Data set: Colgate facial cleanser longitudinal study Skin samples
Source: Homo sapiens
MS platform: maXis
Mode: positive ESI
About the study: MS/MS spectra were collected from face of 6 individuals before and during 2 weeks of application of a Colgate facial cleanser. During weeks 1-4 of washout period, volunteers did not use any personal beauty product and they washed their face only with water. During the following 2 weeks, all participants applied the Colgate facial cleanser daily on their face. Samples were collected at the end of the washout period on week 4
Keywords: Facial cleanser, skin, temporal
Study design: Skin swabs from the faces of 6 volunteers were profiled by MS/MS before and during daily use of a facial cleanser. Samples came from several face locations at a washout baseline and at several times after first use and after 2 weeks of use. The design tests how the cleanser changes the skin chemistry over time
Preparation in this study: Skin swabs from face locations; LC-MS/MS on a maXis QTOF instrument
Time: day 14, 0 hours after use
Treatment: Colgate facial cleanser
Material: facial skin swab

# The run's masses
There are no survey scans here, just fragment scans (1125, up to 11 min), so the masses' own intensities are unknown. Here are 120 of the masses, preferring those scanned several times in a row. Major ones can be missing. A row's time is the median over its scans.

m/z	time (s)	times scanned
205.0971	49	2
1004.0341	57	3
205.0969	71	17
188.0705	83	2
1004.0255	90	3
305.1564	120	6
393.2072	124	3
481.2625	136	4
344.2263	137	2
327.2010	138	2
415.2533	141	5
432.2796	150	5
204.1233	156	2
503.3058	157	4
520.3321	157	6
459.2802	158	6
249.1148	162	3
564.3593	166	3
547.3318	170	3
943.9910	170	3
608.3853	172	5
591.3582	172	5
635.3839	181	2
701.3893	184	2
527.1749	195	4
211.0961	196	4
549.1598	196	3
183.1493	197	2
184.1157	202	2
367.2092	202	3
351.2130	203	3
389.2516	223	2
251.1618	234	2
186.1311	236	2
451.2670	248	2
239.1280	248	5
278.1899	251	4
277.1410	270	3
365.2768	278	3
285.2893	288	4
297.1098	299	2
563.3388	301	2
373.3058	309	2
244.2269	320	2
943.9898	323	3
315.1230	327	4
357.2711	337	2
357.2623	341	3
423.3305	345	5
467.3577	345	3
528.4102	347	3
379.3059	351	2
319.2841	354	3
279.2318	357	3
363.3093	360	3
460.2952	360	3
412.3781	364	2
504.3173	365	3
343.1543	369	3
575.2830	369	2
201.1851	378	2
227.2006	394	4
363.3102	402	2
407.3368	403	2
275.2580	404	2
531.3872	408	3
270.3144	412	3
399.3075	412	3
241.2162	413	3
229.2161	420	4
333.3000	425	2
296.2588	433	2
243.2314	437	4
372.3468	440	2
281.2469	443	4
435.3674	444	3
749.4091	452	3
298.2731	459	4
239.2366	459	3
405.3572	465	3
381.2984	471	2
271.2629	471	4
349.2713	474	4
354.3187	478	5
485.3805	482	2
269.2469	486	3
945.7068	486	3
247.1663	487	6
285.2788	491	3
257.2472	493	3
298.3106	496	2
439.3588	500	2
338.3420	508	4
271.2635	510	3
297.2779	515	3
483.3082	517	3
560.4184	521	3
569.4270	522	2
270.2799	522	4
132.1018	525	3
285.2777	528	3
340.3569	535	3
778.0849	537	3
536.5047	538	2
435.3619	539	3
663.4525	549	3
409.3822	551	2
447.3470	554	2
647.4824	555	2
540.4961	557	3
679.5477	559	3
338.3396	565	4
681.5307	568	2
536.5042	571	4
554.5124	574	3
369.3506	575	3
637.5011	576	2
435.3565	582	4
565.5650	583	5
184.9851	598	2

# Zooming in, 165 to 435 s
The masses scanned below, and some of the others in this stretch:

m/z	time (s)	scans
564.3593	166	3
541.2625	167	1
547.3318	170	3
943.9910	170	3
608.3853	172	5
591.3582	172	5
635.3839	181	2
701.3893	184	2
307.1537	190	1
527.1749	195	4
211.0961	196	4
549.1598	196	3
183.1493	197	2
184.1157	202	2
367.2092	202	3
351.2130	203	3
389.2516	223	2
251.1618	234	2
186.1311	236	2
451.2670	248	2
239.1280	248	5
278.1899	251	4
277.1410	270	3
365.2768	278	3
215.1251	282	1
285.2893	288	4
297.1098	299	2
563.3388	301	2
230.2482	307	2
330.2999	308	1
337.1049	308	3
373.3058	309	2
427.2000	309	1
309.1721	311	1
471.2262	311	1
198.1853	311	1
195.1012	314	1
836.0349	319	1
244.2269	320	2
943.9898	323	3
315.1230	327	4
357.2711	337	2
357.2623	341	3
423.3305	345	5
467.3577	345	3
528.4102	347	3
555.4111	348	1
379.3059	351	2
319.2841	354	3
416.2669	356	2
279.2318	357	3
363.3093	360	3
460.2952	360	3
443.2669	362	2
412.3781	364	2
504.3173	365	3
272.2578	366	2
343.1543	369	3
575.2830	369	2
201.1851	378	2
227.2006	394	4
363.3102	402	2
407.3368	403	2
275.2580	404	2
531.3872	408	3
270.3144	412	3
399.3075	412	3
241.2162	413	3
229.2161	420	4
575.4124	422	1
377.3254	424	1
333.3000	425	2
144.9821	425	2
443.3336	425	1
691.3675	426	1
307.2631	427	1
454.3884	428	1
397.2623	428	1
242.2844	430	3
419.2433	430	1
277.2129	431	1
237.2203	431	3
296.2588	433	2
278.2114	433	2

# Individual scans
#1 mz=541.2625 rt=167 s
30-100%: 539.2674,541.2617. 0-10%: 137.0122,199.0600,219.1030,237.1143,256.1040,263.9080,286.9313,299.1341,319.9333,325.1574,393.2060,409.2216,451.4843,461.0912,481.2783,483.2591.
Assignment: Tentative composition C22H46KO12+. Another ion of the same compound would help confirm this. Much of the strong signal is not assigned to this ion.

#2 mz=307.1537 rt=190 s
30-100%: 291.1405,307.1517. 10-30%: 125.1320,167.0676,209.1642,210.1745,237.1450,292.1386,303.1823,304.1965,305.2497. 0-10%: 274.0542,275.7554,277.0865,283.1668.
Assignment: Tentative composition C15H24NaO5+. This scan alone may not settle the call.

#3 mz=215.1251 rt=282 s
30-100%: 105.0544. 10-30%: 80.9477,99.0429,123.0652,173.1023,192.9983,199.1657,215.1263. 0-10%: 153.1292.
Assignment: Small ions: 105.0544 C4H9O3+. Formula: undetermined. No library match.

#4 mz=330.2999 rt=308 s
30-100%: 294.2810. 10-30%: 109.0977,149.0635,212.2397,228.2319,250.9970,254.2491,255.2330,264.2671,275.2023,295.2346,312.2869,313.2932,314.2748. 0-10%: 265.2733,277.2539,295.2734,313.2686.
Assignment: Tentative formulas, best first: C19H40NO3+, score 0.81. If right, neutral C19H39NO3, [M+H]+. Assuming C19H40NO3+: fragment formulas: 312.2869 C19H38NO2+, 294.2810 C19H36NO+, 277.2539 C19H33O+, 264.2671 C18H34N+, 255.2330 C16H31O2+, 254.2491 C16H32NO+, 228.2319 C14H30NO+. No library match.

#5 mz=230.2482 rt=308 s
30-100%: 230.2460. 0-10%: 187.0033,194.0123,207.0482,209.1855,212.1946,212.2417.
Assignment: Tentative composition C14H32NO+. This scan alone may not settle the call.

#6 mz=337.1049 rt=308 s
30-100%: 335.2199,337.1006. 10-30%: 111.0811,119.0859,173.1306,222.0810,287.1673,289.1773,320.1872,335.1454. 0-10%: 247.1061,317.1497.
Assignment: Small ions: 119.0859 C9H11+, 111.0811 C7H11O+. Formula: undetermined. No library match.

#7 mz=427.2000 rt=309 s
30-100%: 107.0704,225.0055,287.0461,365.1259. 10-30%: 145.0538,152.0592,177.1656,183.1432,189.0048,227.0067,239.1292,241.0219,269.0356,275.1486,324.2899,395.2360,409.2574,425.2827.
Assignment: The ion is C18H35O9S+. This scan alone may not settle the call.

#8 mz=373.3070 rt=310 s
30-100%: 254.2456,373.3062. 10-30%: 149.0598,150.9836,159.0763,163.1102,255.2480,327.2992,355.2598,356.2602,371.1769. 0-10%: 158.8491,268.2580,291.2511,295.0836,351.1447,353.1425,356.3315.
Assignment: Ion C20H41N2O4+, likely [M+H]+ of C20H40N2O4; structure open.
Candidates for C20H40N2O4 [M+H]+, with the chance of each:
  CCCCCCCCCCCCCC(=O)NCCN(CCO)CC(=O)O 46%
  not listed 54%
Annotated peaks:
  149.0598: C9H9O2+
  159.0763: C6H11N2O3+
  163.1102: C11H15O+
  254.2456: C16H32NO+
  291.2511: C16H35O4+
  327.2992: C19H39N2O2+
  373.3062: C20H41N2O4+ (precursor)

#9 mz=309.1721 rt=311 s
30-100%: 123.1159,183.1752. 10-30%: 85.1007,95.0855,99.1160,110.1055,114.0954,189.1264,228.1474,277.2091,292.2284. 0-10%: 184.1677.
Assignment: Ion C14H29O5S+, likely [M+H]+ of C14H28O5S; structure open.
Candidates for C14H28O5S [M+H]+, with the chance of each:
  2-dodecanoyloxyethanesulfonic acid, CCCCCCCCCCCC(=O)OCCS(=O)(=O)O 36%
  not listed 64%
Annotated peaks:
  85.1007: C6H13+
  95.0855: C7H11+
  99.1160: C7H15+
  123.1159: C9H15+
  183.1752: C12H23O+
  189.1264: C13H17O+

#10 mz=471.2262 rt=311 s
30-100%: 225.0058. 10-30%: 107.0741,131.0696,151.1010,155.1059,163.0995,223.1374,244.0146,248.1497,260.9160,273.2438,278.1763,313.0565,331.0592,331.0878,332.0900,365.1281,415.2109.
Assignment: Tentative composition C20H39O10S+. This scan alone may not settle the call.

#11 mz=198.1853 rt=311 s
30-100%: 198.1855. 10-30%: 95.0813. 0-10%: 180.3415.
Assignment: The ion is C12H24NO+. This scan alone may not settle the call.

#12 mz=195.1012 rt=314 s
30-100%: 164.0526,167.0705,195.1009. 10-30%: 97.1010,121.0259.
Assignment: Ion C11H15O3+, likely [M+H]+ of C11H14O3; structure open.
Candidates for C11H14O3 [M+H]+, with the chance of each:
  CCOc1cc2c(OC)cc1CCO2 15%
  ethyl 3-oxobicyclo[2.2.2]oct-4-ene-2-carboxylate, CCOC(=O)C1C(=O)C2=CCC1CC2 5%
  ethyl 3-hydroxybicyclo[2.2.2]octa-2,5-diene-2-carboxylate, CCOC(=O)C1=C(O)C2C=CC1CC2 3%
  not listed 77%
Annotated peaks:
  97.1010: C7H13+
  167.0705: C9H11O3+
  195.1009: C11H15O3+ (precursor)

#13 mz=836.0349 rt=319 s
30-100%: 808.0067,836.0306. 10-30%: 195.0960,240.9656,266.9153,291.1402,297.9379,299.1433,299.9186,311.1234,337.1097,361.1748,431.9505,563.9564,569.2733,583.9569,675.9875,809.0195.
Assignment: Neutral losses: HCN to 809.0195, C2H4 to 808.0067. Formula: undetermined. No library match.

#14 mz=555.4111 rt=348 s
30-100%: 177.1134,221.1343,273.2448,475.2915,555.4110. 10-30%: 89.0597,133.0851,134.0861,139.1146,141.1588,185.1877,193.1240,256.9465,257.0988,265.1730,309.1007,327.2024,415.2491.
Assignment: Tentative composition C28H59O10+. This scan alone may not settle the call.

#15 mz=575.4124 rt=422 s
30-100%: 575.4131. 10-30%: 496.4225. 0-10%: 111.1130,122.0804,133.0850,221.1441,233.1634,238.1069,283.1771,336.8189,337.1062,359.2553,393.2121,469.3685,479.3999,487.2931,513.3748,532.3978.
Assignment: The ion is C29H60NaO9+. Another ion of the same compound would help confirm this.

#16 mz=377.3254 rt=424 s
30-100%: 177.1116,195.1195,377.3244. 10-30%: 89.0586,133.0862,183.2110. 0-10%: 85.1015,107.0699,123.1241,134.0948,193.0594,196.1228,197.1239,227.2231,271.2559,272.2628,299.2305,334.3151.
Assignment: The ion is C21H45O5+. Class: Organooxygen compounds.
Annotated peaks:
  85.1015: C6H13+
  107.0699: C4H11O3+
  183.2110: C13H27+
  377.3244: C21H45O5+ (precursor)

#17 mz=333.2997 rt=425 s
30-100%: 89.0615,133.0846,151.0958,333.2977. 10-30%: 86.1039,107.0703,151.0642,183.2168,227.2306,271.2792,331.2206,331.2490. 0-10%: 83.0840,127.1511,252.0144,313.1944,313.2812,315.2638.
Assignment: [M+H]+ of C19H40O4; a weak lead is 2-[2-(2-tridecoxyethoxy)ethoxy]ethanol, CCCCCCCCCCCCCOCCOCCOCCO or something close to it.
Annotated peaks:
  107.0703: C4H11O3+
  151.0958: C6H15O4+
  333.2977: C19H41O4+ (precursor)

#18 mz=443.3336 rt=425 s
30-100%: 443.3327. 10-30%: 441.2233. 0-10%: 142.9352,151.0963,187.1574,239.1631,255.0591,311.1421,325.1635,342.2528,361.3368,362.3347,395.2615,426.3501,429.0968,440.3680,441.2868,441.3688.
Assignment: The ion is C23H48NaO6+. Another ion of the same compound would help confirm this.

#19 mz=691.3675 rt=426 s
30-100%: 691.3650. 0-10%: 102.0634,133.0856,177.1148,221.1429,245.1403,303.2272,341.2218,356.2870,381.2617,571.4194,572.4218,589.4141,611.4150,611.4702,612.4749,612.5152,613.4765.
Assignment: Tentative composition C35H56NaO12+. This scan alone may not settle the call.

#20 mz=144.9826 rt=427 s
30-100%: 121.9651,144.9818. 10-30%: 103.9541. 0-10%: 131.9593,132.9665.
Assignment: Tentative composition C5H2N2NaS+. This scan alone may not settle the call.

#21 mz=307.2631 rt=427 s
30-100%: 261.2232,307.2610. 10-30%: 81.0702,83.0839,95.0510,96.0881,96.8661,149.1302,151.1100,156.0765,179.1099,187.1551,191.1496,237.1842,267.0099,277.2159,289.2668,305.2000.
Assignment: Ion C20H35O2+, likely [M+H]+ of C20H34O2; structure open.

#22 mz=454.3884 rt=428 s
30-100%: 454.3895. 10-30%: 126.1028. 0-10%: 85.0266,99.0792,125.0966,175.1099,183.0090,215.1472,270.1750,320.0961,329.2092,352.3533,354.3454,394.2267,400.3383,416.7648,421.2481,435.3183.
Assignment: Tentative composition C27H52NO4+. This scan alone may not settle the call.

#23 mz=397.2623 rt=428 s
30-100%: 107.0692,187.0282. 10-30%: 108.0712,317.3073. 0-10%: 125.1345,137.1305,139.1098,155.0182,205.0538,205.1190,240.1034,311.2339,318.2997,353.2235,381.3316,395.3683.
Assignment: Tentative composition C19H41O6S+. This scan alone may not settle the call.
Candidates for C19H40O6S [M+H]+, with the chance of each:
  CCCCCCCCCCCC(CCS(=O)(=O)O)COCCOCCO 13%
  CCCCCCC(CCCC)COCCOCCOCCCS(=O)(=O)O 6%
  not listed 81%
Annotated peaks:
  107.0692: C4H11O3+
  187.0282: C4H11O6S+
  205.0538: C8H13O4S+

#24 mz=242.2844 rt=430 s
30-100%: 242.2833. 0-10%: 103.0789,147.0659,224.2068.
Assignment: Tentative composition C16H36N+.

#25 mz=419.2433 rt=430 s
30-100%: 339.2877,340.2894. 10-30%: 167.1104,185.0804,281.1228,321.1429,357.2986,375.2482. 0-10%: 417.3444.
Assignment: Tentative composition C19H40NaO6S+.
Candidates for C19H40O6S [M+Na]+, with the chance of each:
  1,3-bis(6-methylheptoxy)propan-2-yl hydrogen sulfate, CC(C)CCCCCOCC(COCCCCCC(C)C)OS(=O)(=O)O 6%
  1,3-bis(2-ethylhexoxy)propan-2-yl hydrogen sulfate, CCCCC(CC)COCC(COCC(CC)CCCC)OS(=O)(=O)O 5%
  2,3-bis(2-ethylhexoxy)propyl hydrogen sulfate, CCCCC(CC)COCC(COS(=O)(=O)O)OCC(CC)CCCC 5%
  CCCCCCCCOCC(COS(=O)(=O)O)OCCCCCCCC (in silico) 3%
  not listed 81%
Annotated peaks:
  185.0804: C9H13O4+
  339.2877: C19H40NaO3+

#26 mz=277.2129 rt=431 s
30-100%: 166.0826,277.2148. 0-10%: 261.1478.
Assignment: The ion is C16H30NaO2+. Another ion of the same compound would help confirm this.

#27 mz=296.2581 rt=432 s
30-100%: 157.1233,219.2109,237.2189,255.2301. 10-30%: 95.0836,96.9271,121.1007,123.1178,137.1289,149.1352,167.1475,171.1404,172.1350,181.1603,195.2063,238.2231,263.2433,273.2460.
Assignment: Tentative composition C18H34NO2+. This scan alone may not settle the call. Much of the strong signal is not assigned to this ion.

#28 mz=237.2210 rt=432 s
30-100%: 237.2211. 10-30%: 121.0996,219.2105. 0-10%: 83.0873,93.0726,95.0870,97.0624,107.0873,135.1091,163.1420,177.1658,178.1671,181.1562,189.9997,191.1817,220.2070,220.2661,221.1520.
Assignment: The ion is C16H29O+.

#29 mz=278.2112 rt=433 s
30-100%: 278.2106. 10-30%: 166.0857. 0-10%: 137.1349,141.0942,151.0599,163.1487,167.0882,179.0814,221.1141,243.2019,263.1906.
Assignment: Likely 2-Ethylhexyl 4-(dimethylamino)benzoate, CCCCC(CC)COC(=O)c1ccc(N(C)C)cc1 (C17H27NO2, [M+H]+). Class: Benzene and substituted derivatives. This scan alone may not settle the call.
Candidates for C17H27NO2 [M+H]+, with the chance of each:
  2-Ethylhexyl 4-(dimethylamino)benzoate, CCCCC(CC)COC(=O)c1ccc(N(C)C)cc1 90%
  not listed 10%
Annotated peaks:
  163.1487: C12H19+
  166.0857: C9H12NO2+
  278.2106: C17H28NO2+ (precursor)

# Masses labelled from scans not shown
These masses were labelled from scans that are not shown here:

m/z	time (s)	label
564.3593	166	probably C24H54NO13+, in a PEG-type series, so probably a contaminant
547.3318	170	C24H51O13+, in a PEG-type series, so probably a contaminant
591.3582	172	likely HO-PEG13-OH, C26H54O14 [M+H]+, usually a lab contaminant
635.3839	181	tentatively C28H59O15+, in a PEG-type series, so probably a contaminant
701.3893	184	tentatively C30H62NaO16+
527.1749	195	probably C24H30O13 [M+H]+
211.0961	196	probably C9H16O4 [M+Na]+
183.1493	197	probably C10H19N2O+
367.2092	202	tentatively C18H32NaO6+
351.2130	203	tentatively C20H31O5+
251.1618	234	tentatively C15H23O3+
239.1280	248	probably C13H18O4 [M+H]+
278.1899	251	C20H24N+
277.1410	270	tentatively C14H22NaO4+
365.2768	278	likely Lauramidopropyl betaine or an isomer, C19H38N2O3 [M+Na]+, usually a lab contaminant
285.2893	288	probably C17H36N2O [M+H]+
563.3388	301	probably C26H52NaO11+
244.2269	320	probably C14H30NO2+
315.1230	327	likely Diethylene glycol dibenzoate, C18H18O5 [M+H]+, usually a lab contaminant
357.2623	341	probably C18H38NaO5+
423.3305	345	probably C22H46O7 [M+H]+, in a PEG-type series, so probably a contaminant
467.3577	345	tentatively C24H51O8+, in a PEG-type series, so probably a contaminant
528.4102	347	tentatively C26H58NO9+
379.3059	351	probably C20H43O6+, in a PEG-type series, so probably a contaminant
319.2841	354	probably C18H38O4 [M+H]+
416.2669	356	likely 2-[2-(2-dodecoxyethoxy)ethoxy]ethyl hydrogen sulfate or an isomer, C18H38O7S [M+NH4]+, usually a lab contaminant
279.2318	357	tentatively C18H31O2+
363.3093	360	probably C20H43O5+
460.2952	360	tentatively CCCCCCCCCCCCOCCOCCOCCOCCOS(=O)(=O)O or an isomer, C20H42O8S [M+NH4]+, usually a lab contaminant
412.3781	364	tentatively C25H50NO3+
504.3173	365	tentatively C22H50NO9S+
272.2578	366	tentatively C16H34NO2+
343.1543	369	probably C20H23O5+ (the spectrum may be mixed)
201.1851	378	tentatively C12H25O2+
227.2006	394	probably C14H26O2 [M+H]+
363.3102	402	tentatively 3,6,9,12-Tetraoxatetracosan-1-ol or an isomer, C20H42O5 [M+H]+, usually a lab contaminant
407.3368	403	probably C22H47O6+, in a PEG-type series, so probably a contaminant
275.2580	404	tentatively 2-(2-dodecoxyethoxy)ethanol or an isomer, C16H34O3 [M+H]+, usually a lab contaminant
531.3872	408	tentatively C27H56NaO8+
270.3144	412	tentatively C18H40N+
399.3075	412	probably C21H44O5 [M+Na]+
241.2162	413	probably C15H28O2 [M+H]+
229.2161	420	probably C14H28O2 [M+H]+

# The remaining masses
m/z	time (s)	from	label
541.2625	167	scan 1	tentatively C22H46KO12+ (the spectrum may be mixed)
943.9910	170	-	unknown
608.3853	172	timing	probably [M+NH4]+ of the molecule that gives 591.3582 (likely HO-PEG13-OH), usually a lab contaminant
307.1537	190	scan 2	tentatively C15H24NaO5+
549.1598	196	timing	probably [M+Na]+ of the molecule that gives 527.1749 (C24H30O13)
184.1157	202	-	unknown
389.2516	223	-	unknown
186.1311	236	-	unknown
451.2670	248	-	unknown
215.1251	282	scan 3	unknown
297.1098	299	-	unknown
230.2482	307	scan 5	tentatively C14H32NO+
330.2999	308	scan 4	unknown
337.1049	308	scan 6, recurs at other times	unknown (perhaps background, or a peak's tail)
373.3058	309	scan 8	probably C20H40N2O4 [M+H]+
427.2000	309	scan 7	probably C18H35O9S+
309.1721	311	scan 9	probably C14H28O5S [M+H]+
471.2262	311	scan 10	tentatively C20H39O10S+
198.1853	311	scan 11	probably C12H24NO+
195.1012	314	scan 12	probably C11H14O3 [M+H]+
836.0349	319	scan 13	unknown
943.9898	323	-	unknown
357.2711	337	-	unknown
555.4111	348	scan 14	tentatively C28H59O10+, in a PEG-type series, so probably a contaminant
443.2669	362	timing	probably [M+H]+ of the molecule that gives 460.2952 (tentatively CCCCCCCCCCCCOCCOCCOCCOCCOS(=O)(=O)O or an isomer), usually a lab contaminant
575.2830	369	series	likely a PEG-type polymer or detergent, in a series with steps of C2H4O
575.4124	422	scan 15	probably C29H60NaO9+
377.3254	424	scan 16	C21H45O5+
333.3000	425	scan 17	tentatively 2-[2-(2-tridecoxyethoxy)ethoxy]ethanol or an isomer, C19H40O4 [M+H]+, usually a lab contaminant
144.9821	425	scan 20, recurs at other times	tentatively C5H2N2NaS+ (perhaps background, or a peak's tail)
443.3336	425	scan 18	probably C23H48NaO6+
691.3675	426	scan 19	tentatively C35H56NaO12+, in a PEG-type series, so probably a contaminant
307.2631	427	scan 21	probably C20H34O2 [M+H]+
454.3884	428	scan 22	tentatively C27H52NO4+
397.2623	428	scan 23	tentatively C19H41O6S+
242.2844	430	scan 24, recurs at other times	tentatively C16H36N+ (perhaps background, or a peak's tail)
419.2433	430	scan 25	tentatively C19H40NaO6S+
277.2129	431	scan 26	probably C16H30NaO2+
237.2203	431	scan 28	probably C16H29O+
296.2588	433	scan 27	tentatively C18H34NO2+ (the spectrum may be mixed)
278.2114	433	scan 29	likely 2-Ethylhexyl 4-(dimethylamino)benzoate, C17H27NO2 [M+H]+

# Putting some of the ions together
- At 172 s, 2 masses probably come from one molecule, likely HO-PEG13-OH (C26H54O14), usually a lab contaminant: 591.3582 [M+H]+ and 608.3853 [M+NH4]+.
- At 195 s, 2 masses probably come from one molecule, C24H30O13: 527.1749 [M+H]+ and 549.1598 [M+Na]+.
- At 360 s, 2 masses probably come from one molecule, tentatively CCCCCCCCCCCCOCCOCCOCCOCCOS(=O)(=O)O or an isomer (C20H42O8S), usually a lab contaminant: 460.2952 [M+NH4]+ and 443.2669 [M+H]+.